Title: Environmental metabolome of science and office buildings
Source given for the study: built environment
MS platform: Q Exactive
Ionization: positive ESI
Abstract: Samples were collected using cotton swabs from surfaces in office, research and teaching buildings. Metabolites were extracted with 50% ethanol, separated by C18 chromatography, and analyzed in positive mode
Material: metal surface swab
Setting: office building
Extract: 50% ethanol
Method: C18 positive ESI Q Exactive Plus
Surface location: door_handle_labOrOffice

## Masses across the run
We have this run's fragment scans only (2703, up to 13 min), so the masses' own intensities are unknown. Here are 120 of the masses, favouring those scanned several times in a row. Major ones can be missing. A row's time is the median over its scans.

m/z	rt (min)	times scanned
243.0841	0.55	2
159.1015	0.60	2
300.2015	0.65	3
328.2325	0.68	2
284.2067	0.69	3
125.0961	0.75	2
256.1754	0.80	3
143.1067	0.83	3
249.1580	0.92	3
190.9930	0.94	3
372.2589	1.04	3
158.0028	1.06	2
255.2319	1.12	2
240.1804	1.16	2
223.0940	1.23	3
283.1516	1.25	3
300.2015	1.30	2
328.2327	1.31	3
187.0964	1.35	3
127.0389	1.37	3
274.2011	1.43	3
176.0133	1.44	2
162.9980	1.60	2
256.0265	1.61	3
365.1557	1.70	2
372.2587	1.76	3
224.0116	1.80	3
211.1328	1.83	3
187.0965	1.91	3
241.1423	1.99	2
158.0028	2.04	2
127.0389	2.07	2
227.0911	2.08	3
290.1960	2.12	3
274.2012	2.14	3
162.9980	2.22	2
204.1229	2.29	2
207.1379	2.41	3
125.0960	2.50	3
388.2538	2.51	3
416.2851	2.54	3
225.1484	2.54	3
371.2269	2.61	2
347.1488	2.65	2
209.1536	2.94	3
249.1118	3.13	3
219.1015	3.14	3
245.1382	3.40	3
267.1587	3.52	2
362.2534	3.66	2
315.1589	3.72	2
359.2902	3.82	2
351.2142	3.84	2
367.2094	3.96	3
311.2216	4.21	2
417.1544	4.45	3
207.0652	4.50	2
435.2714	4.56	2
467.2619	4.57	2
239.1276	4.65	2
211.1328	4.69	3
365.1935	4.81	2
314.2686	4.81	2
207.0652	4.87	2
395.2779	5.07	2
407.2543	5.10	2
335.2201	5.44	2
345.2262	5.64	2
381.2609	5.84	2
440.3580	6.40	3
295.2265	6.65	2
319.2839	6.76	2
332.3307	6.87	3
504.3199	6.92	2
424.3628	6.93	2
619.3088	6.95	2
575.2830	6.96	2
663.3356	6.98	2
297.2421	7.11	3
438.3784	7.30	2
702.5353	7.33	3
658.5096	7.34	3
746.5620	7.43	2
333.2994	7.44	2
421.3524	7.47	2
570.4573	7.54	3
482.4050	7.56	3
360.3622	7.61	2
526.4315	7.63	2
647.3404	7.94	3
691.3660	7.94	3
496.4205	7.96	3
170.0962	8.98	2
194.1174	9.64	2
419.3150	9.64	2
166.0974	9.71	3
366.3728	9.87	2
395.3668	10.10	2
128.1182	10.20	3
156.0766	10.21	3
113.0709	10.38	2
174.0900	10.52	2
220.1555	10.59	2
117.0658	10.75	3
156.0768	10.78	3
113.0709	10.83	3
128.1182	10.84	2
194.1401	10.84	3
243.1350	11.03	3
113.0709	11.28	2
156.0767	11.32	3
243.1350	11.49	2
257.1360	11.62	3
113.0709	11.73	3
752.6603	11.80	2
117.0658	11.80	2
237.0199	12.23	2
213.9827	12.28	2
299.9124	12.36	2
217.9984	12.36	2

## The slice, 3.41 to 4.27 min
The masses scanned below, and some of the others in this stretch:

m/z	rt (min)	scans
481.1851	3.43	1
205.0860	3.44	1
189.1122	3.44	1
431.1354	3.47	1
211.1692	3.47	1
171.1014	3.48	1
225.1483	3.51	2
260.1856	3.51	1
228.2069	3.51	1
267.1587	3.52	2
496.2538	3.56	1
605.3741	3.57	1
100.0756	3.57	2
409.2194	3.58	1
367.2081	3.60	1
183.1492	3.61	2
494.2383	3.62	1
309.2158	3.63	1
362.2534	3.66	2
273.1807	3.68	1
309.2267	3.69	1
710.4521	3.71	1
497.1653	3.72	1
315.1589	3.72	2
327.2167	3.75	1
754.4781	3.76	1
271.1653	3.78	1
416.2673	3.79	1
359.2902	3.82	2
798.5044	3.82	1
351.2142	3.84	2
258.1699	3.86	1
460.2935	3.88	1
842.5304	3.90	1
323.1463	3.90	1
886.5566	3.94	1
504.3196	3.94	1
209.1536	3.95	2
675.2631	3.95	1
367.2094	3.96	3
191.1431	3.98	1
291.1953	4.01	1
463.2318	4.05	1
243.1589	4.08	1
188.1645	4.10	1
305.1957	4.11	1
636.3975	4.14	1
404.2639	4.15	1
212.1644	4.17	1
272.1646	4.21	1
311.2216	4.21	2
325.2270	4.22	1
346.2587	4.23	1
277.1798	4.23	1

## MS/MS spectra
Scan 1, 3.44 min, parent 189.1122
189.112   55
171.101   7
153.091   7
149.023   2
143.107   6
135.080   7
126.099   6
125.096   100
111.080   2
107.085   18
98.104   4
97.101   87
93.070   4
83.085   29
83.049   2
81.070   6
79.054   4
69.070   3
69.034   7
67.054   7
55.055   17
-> The ion is C9H17O4+. (p = 1.00). Class: Fatty Acyls. May be an in-source fragment.
Fragment ions:
  55.055 = C4H7+
  67.054 = C5H7+
  69.034 = C4H5O+
  79.054 = C6H7+
  81.070 = C6H9+
  83.085 = C6H11+
  97.101 = C7H13+
  107.085 = C8H11+
  125.096 = C8H13O+
  135.080 = C9H11O+
  143.107 = C8H15O2+
  153.091 = C9H13O2+
  171.101 = C9H15O3+
  189.112 = C9H17O4+ precursor

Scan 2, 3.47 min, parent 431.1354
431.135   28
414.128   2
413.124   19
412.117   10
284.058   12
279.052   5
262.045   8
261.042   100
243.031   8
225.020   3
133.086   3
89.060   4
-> Mass differences fit H2O to 413.124. Candidate ion formulas, none certain: C23H19N4O5+, score 0.14.

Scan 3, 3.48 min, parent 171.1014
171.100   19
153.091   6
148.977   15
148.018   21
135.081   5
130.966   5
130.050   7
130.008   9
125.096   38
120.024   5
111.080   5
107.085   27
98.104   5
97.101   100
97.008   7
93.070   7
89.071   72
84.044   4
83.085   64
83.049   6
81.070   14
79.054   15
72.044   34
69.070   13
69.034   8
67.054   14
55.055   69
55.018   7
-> The ion is C9H15O3+. (p = 1.00).
Fragment ions:
  55.018 = C3H3O+
  55.055 = C4H7+
  67.054 = C5H7+
  69.034 = C4H5O+
  69.070 = C5H9+
  79.054 = C6H7+
  81.070 = C6H9+
  83.049 = C5H7O+
  83.085 = C6H11+
  93.070 = C7H9+
  97.101 = C7H13+
  107.085 = C8H11+
  111.080 = C7H11O+
  125.096 = C8H13O+
  135.081 = C9H11O+
  153.091 = C9H13O2+
  171.100 = C9H15O3+ precursor

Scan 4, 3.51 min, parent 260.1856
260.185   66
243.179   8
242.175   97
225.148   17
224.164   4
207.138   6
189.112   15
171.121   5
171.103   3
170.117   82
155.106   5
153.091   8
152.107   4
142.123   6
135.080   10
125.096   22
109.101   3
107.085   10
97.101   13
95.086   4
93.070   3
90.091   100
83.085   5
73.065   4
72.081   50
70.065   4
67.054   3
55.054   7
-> The ion is C13H26NO4+. (p = 1.00).
Fragment ions:
  55.054 = C4H7+
  72.081 = C4H10N+
  83.085 = C6H11+
  90.091 = C4H12NO+
  97.101 = C7H13+
  107.085 = C8H11+
  125.096 = C8H13O+
  135.080 = C9H11O+
  142.123 = C8H16NO+
  155.106 = C9H15O2+
  170.117 = C9H16NO2+
  189.112 = C9H17O4+
  207.138 = C13H19O2+
  224.164 = C13H22NO2+
  225.148 = C13H21O3+
  242.175 = C13H24NO3+
  260.185 = C13H26NO4+ precursor

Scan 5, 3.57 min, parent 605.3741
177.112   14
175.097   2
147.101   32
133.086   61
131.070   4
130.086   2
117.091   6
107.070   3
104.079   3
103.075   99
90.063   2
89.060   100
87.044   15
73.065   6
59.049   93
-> [M+H]+ of C27H56O14; best candidate, uncertain: COCCOCCOCCOCCOCCOCCOCCOCCOCCOCCOCCOCCOCCO. (p = 0.59). Class: Organooxygen compounds.
Fragment ions:
  59.049 = C3H7O+
  73.065 = C4H9O+
  87.044 = C4H7O2+
  89.060 = C4H9O2+
  103.075 = C5H11O2+
  117.091 = C6H13O2+
  131.070 = C6H11O3+
  133.086 = C6H13O3+
  147.101 = C7H15O3+
  177.112 = C8H17O4+
Chance of each structure for C27H56O14 [M+H]+:
  COCCOCCOCCOCCOCCOCCOCCOCCOCCOCCOCCOCCOCCO, p=59%
  other, p=41%

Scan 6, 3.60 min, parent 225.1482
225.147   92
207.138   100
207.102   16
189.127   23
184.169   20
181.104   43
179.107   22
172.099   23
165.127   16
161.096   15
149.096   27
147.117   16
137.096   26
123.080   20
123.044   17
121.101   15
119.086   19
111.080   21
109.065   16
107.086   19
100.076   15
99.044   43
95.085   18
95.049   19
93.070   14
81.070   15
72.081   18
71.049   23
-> Mass differences fit H2O to 207.138, 2 H2O to 189.127, C2H6O to 179.107, C2H4O2 to 165.127. Small ions: 165.127 C11H17O+, 149.096 C10H13O+, 147.117 C11H15+, 137.096 C9H13O+, 123.080 C8H11O+, 123.044 C7H7O2+, 121.101 C9H13+, 119.086 C9H11+, 111.080 C7H11O+, 109.065 C7H9O+, 107.086 C8H11+, 99.044 C5H7O2+, 95.085 C7H11+, 95.049 C6H7O+, 93.070 C7H9+, 81.070 C6H9+, 72.081 C4H10N+, 71.049 C4H7O+.

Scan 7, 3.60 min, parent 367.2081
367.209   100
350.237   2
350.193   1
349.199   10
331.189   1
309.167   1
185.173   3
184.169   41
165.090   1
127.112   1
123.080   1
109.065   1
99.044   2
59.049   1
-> The ion is C18H32NaO6+. This scan alone may not settle the call.

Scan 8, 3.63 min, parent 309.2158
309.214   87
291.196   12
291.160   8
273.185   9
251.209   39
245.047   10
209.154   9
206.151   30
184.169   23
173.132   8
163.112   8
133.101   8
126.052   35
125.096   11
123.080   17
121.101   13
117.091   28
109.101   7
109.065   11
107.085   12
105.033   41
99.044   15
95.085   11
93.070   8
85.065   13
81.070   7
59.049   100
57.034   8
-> Tentative composition C15H30N2NaO3+. This ion alone may not settle the call. (p = 0.50).
Fragment ions:
  57.034 = C3H5O+
  59.049 = C3H7O+
  81.070 = C6H9+
  85.065 = C5H9O+
  93.070 = C7H9+
  95.085 = C7H11+
  99.044 = C5H7O2+
  105.033 = C7H5O+
  107.085 = C8H11+
  109.065 = C7H9O+
  109.101 = C8H13+
  117.091 = C6H13O2+
  121.101 = C9H13+
  123.080 = C8H11O+
  125.096 = C8H13O+
  126.052 = C4H9NNaO2+
  133.101 = C10H13+
  163.112 = C11H15O+
  173.132 = C13H17+
  184.169 = C11H22NO+
  206.151 = C11H21NNaO+
  209.154 = C13H21O2+
  251.209 = C13H28N2NaO+
  309.214 = C15H30N2NaO3+ precursor

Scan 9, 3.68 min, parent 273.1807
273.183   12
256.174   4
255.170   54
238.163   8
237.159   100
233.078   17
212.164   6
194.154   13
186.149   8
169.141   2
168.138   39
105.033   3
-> Tentative composition C13H25N2O4+. (p = 0.62).
Fragment ions:
  168.138 = C10H18NO+
  186.149 = C10H20NO2+
  194.154 = C12H20NO+
  212.164 = C12H22NO2+
  237.159 = C13H21N2O2+
  255.170 = C13H23N2O3+
  273.183 = C13H25N2O4+ precursor

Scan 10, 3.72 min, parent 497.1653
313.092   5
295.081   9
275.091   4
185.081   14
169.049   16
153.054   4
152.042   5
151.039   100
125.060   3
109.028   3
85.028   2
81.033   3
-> The ion is C23H29O12+. (p = 1.00). Class: Tannins.
Fragment ions:
  151.039 = C8H7O3+
  153.054 = C8H9O3+
  169.049 = C8H9O4+
  185.081 = C9H13O4+
  295.081 = C14H15O7+
  313.092 = C14H17O8+

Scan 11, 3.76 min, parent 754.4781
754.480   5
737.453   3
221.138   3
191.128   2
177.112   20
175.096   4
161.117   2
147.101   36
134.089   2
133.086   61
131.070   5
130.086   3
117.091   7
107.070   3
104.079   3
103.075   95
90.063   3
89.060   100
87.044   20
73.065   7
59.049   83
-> Likely formula C33H68O17 ([M+NH4]+, ion C33H72NO17+). (p = 0.91).
Fragment ions:
  59.049 = C3H7O+
  73.065 = C4H9O+
  87.044 = C4H7O2+
  89.060 = C4H9O2+
  103.075 = C5H11O2+
  117.091 = C6H13O2+
  131.070 = C6H11O3+
  133.086 = C6H13O3+
  147.101 = C7H15O3+
  177.112 = C8H17O4+
  754.480 = C33H72NO17+ precursor
Chance of each structure for C33H68O17 [M+NH4]+:
  COCCOCCOCCOCCOCCOCCOCCOCCOCCOCCOCCOCCOCCOCCOCCOCCO, p=49%
  OCCCOCCOCCOCCOCCOCCOCCOCCOCCOCCOCCOCCOCCOCCOCCOCCO, p=6%
  other, p=45%

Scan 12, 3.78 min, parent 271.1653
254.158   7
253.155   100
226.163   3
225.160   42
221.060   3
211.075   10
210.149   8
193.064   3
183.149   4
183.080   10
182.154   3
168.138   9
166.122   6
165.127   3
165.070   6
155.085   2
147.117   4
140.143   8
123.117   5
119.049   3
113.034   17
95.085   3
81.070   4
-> Likely formula C13H22N2O4 ([M+H]+, ion C13H23N2O4+). (p = 0.99).
Fragment ions:
  113.034 = C4H5N2O2+
  123.117 = C9H15+
  140.143 = C9H18N+
  166.122 = C10H16NO+
  168.138 = C10H18NO+
  210.149 = C12H20NO2+
  225.160 = C12H21N2O2+
  253.155 = C13H21N2O3+

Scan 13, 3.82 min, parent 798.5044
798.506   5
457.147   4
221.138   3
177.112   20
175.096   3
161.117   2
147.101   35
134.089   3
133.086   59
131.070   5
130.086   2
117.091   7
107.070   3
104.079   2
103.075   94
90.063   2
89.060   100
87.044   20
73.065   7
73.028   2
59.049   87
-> Likely formula C35H72O18 ([M+NH4]+, ion C35H76NO18+). (p = 0.89). Class: Organooxygen compounds.
Fragment ions:
  59.049 = C3H7O+
  73.065 = C4H9O+
  87.044 = C4H7O2+
  89.060 = C4H9O2+
  103.075 = C5H11O2+
  117.091 = C6H13O2+
  131.070 = C6H11O3+
  133.086 = C6H13O3+
  147.101 = C7H15O3+
  177.112 = C8H17O4+
  798.506 = C35H76NO18+ precursor
Chance of each structure for C35H72O18 [M+NH4]+:
  COCCOCCOCCOCCOCCOCCOCCOCCOCCOCCOCCOCCOCCOCCOCCOCCOCCO, p=48%
  COCCOCCOCCOCCOCC(COCCOCCOCCOCCOC)(COCCOCCOCCOCCOC)COCC(O)CO, p=4%
  other, p=48%

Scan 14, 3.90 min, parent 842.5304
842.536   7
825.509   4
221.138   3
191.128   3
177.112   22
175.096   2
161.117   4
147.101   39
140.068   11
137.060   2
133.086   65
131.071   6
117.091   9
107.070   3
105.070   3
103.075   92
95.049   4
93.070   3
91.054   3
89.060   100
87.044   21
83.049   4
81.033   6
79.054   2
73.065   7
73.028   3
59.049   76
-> Likely formula C37H76O19 ([M+NH4]+, ion C37H80NO19+). (p = 0.80).
Fragment ions:
  59.049 = C3H7O+
  73.065 = C4H9O+
  81.033 = C5H5O+
  87.044 = C4H7O2+
  89.060 = C4H9O2+
  103.075 = C5H11O2+
  117.091 = C6H13O2+
  131.071 = C6H11O3+
  133.086 = C6H13O3+
  147.101 = C7H15O3+
  161.117 = C8H17O3+
  177.112 = C8H17O4+
  842.536 = C37H80NO19+ precursor
Chance of each structure for C37H76O19 [M+NH4]+:
  COCCOCCOCCOCCOCCOCCOCCOCCOCCOCCOCCOCCOCCOCCOCCOCCOCCOCCO, p=49%
  other, p=51%

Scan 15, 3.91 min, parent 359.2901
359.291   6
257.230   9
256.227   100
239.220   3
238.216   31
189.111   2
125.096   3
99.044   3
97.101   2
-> Candidate ion formulas, none certain: C19H39N2O4+, score 0.59. The first would be C19H38N2O4 as [M+H]+. If C19H39N2O4+: fragments: 256.227 C15H30NO2+, 238.216 C15H28NO+. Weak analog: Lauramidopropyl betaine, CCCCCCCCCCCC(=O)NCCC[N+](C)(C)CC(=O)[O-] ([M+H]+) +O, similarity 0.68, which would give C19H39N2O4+.

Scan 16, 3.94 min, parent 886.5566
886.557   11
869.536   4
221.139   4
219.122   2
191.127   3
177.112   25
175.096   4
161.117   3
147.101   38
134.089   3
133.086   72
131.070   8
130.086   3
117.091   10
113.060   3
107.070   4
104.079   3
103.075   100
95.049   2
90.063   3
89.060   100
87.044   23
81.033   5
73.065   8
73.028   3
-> Likely formula C39H80O20 ([M+NH4]+, ion C39H84NO20+). (p = 0.89). Class: Organooxygen compounds.
Fragment ions:
  73.065 = C4H9O+
  81.033 = C5H5O+
  87.044 = C4H7O2+
  89.060 = C4H9O2+
  103.075 = C5H11O2+
  117.091 = C6H13O2+
  131.070 = C6H11O3+
  133.086 = C6H13O3+
  147.101 = C7H15O3+
  177.112 = C8H17O4+
  886.557 = C39H84NO20+ precursor
Chance of each structure for C39H80O20 [M+NH4]+:
  COCCOCCOCCOCCOCCOCCOCCOCCOCCOCCOCCOCCOCCOCCOCCOCCOCCOCCOCCO, p=49%
  other, p=51%

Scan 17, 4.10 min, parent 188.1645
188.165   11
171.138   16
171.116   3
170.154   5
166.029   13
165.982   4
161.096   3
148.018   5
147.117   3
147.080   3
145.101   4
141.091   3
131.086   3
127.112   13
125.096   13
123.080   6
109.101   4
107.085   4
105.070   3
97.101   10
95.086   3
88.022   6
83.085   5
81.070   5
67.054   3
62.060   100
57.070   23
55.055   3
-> The ion is C10H22NO2+. (p = 1.00).
Fragment ions:
  57.070 = C4H9+
  62.060 = C2H8NO+
  81.070 = C6H9+
  83.085 = C6H11+
  97.101 = C7H13+
  107.085 = C8H11+
  109.101 = C8H13+
  125.096 = C8H13O+
  127.112 = C8H15O+
  170.154 = C10H20NO+
  171.138 = C10H19O2+
  188.165 = C10H22NO2+ precursor

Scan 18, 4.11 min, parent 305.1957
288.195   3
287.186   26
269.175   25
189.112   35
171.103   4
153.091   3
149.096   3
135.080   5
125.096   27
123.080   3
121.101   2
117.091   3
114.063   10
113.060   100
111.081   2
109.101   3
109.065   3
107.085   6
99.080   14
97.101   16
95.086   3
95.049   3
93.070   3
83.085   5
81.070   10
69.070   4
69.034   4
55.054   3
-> Likely formula C15H28O6 ([M+H]+, ion C15H29O6+). (p = 0.92).
Fragment ions:
  69.034 = C4H5O+
  69.070 = C5H9+
  81.070 = C6H9+
  83.085 = C6H11+
  97.101 = C7H13+
  99.080 = C6H11O+
  107.085 = C8H11+
  113.060 = C6H9O2+
  125.096 = C8H13O+
  135.080 = C9H11O+
  189.112 = C9H17O4+
  269.175 = C15H25O4+
  287.186 = C15H27O5+

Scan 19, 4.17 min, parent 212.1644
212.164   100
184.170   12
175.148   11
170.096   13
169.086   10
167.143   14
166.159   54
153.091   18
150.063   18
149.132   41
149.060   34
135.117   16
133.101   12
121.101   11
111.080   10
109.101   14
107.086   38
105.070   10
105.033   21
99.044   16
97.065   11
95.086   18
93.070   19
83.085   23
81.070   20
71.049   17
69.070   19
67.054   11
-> The ion is C12H22NO2+. (p = 1.00).
Fragment ions:
  67.054 = C5H7+
  69.070 = C5H9+
  71.049 = C4H7O+
  81.070 = C6H9+
  83.085 = C6H11+
  93.070 = C7H9+
  95.086 = C7H11+
  97.065 = C6H9O+
  99.044 = C5H7O2+
  105.033 = C7H5O+
  105.070 = C8H9+
  107.086 = C8H11+
  109.101 = C8H13+
  111.080 = C7H11O+
  121.101 = C9H13+
  133.101 = C10H13+
  135.117 = C10H15+
  149.132 = C11H17+
  153.091 = C9H13O2+
  166.159 = C11H20N+
  167.143 = C11H19O+
  184.170 = C11H22NO+
  212.164 = C12H22NO2+ precursor

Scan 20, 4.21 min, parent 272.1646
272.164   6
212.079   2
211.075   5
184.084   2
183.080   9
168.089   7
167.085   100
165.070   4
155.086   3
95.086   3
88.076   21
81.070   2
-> C17H21NO2, seen as [M+H]+; assigned to Diphenhydramine-N-oxide, C[N+](C)([O-])CCOC(c1ccccc1)c1ccccc1. (p = 0.90). Class: Benzene and substituted derivatives.
Fragment ions:
  88.076 = C4H10NO+
  167.085 = C13H11+
  183.080 = C13H11O+
  272.164 = C17H22NO2+ precursor
Chance of each structure for C17H21NO2 [M+H]+:
  Diphenhydramine-N-oxide, C[N+](C)([O-])CCOC(c1ccccc1)c1ccccc1, p=90%
  other, p=10%

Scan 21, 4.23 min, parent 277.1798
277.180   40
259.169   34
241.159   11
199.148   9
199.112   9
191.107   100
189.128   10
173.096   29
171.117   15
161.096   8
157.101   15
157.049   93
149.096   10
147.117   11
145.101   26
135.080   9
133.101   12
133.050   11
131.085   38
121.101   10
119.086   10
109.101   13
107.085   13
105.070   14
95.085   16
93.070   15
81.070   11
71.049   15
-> The ion is C17H25O3+. (p = 1.00).
Fragment ions:
  71.049 = C4H7O+
  81.070 = C6H9+
  93.070 = C7H9+
  95.085 = C7H11+
  105.070 = C8H9+
  107.085 = C8H11+
  109.101 = C8H13+
  119.086 = C9H11+
  121.101 = C9H13+
  131.085 = C10H11+
  133.101 = C10H13+
  135.080 = C9H11O+
  145.101 = C11H13+
  147.117 = C11H15+
  149.096 = C10H13O+
  157.101 = C12H13+
  161.096 = C11H13O+
  171.117 = C13H15+
  173.096 = C12H13O+
  189.128 = C13H17O+
  191.107 = C12H15O2+
  199.112 = C14H15O+
  199.148 = C15H19+
  241.159 = C17H21O+
  259.169 = C17H23O2+
  277.180 = C17H25O3+ precursor

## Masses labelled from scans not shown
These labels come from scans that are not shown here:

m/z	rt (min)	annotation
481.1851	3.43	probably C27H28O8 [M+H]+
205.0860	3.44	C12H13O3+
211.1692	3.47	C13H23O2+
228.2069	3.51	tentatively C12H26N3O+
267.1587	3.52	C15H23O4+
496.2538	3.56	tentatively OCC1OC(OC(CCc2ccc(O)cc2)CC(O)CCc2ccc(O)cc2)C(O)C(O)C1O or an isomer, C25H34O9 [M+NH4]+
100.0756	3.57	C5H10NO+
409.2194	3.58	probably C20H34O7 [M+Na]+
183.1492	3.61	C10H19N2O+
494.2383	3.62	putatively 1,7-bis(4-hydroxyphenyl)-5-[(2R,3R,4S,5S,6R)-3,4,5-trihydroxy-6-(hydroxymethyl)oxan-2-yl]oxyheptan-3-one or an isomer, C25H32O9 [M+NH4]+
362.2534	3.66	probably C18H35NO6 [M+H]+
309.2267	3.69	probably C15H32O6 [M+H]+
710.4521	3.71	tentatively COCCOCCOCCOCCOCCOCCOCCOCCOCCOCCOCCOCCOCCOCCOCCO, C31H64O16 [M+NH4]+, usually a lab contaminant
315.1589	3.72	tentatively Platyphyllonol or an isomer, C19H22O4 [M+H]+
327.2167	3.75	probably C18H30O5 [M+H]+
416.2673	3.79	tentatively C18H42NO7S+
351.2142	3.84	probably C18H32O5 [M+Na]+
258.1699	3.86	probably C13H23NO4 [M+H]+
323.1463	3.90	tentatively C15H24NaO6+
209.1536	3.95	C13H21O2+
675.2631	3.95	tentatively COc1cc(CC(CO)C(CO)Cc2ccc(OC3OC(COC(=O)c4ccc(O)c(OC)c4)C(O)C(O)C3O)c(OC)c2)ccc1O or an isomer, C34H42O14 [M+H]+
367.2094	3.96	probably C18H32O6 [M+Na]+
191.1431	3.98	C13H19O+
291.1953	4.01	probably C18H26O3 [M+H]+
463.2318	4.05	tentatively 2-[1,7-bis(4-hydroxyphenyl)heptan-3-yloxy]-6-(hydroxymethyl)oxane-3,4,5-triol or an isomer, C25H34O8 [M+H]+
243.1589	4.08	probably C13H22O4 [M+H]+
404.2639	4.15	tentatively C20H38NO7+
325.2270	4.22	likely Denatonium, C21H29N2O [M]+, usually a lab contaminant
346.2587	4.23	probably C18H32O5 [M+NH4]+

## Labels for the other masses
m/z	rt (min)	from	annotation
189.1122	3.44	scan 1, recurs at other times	C9H17O4+ (perhaps background, or a peak's tail)
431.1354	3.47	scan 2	unlabelled
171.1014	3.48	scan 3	C9H15O3+
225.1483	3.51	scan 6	unlabelled
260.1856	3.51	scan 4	C13H26NO4+
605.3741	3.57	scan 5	tentatively COCCOCCOCCOCCOCCOCCOCCOCCOCCOCCOCCOCCOCCO, C27H56O14 [M+H]+, usually a lab contaminant
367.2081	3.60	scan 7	probably C18H32NaO6+
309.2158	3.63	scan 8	tentatively C15H30N2NaO3+
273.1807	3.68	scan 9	tentatively C13H25N2O4+
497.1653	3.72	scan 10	C23H29O12+
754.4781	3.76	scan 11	probably C33H68O17 [M+NH4]+, in a PEG-type series, so probably a contaminant
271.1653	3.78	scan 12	probably C13H22N2O4 [M+H]+
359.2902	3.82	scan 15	unlabelled
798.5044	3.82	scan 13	probably C35H72O18 [M+NH4]+, in a PEG-type series, so probably a contaminant
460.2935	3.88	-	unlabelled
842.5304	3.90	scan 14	probably C37H76O19 [M+NH4]+, in a PEG-type series, so probably a contaminant
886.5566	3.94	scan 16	probably C39H80O20 [M+NH4]+, in a PEG-type series, so probably a contaminant
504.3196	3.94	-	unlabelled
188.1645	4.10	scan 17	C10H22NO2+
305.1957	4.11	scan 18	probably C15H28O6 [M+H]+
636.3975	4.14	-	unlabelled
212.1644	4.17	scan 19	C12H22NO2+
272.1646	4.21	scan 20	Diphenhydramine-N-oxide, C17H21NO2 [M+H]+
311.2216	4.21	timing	probably [M+H-H2O]+ of the molecule that gives 346.2587 (C18H32O5)
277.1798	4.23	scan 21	C17H25O3+

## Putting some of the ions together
- At 4.23 min, 2 masses probably come from one molecule, C18H32O5: 346.2587 [M+NH4]+ and 311.2216 [M+H-H2O]+.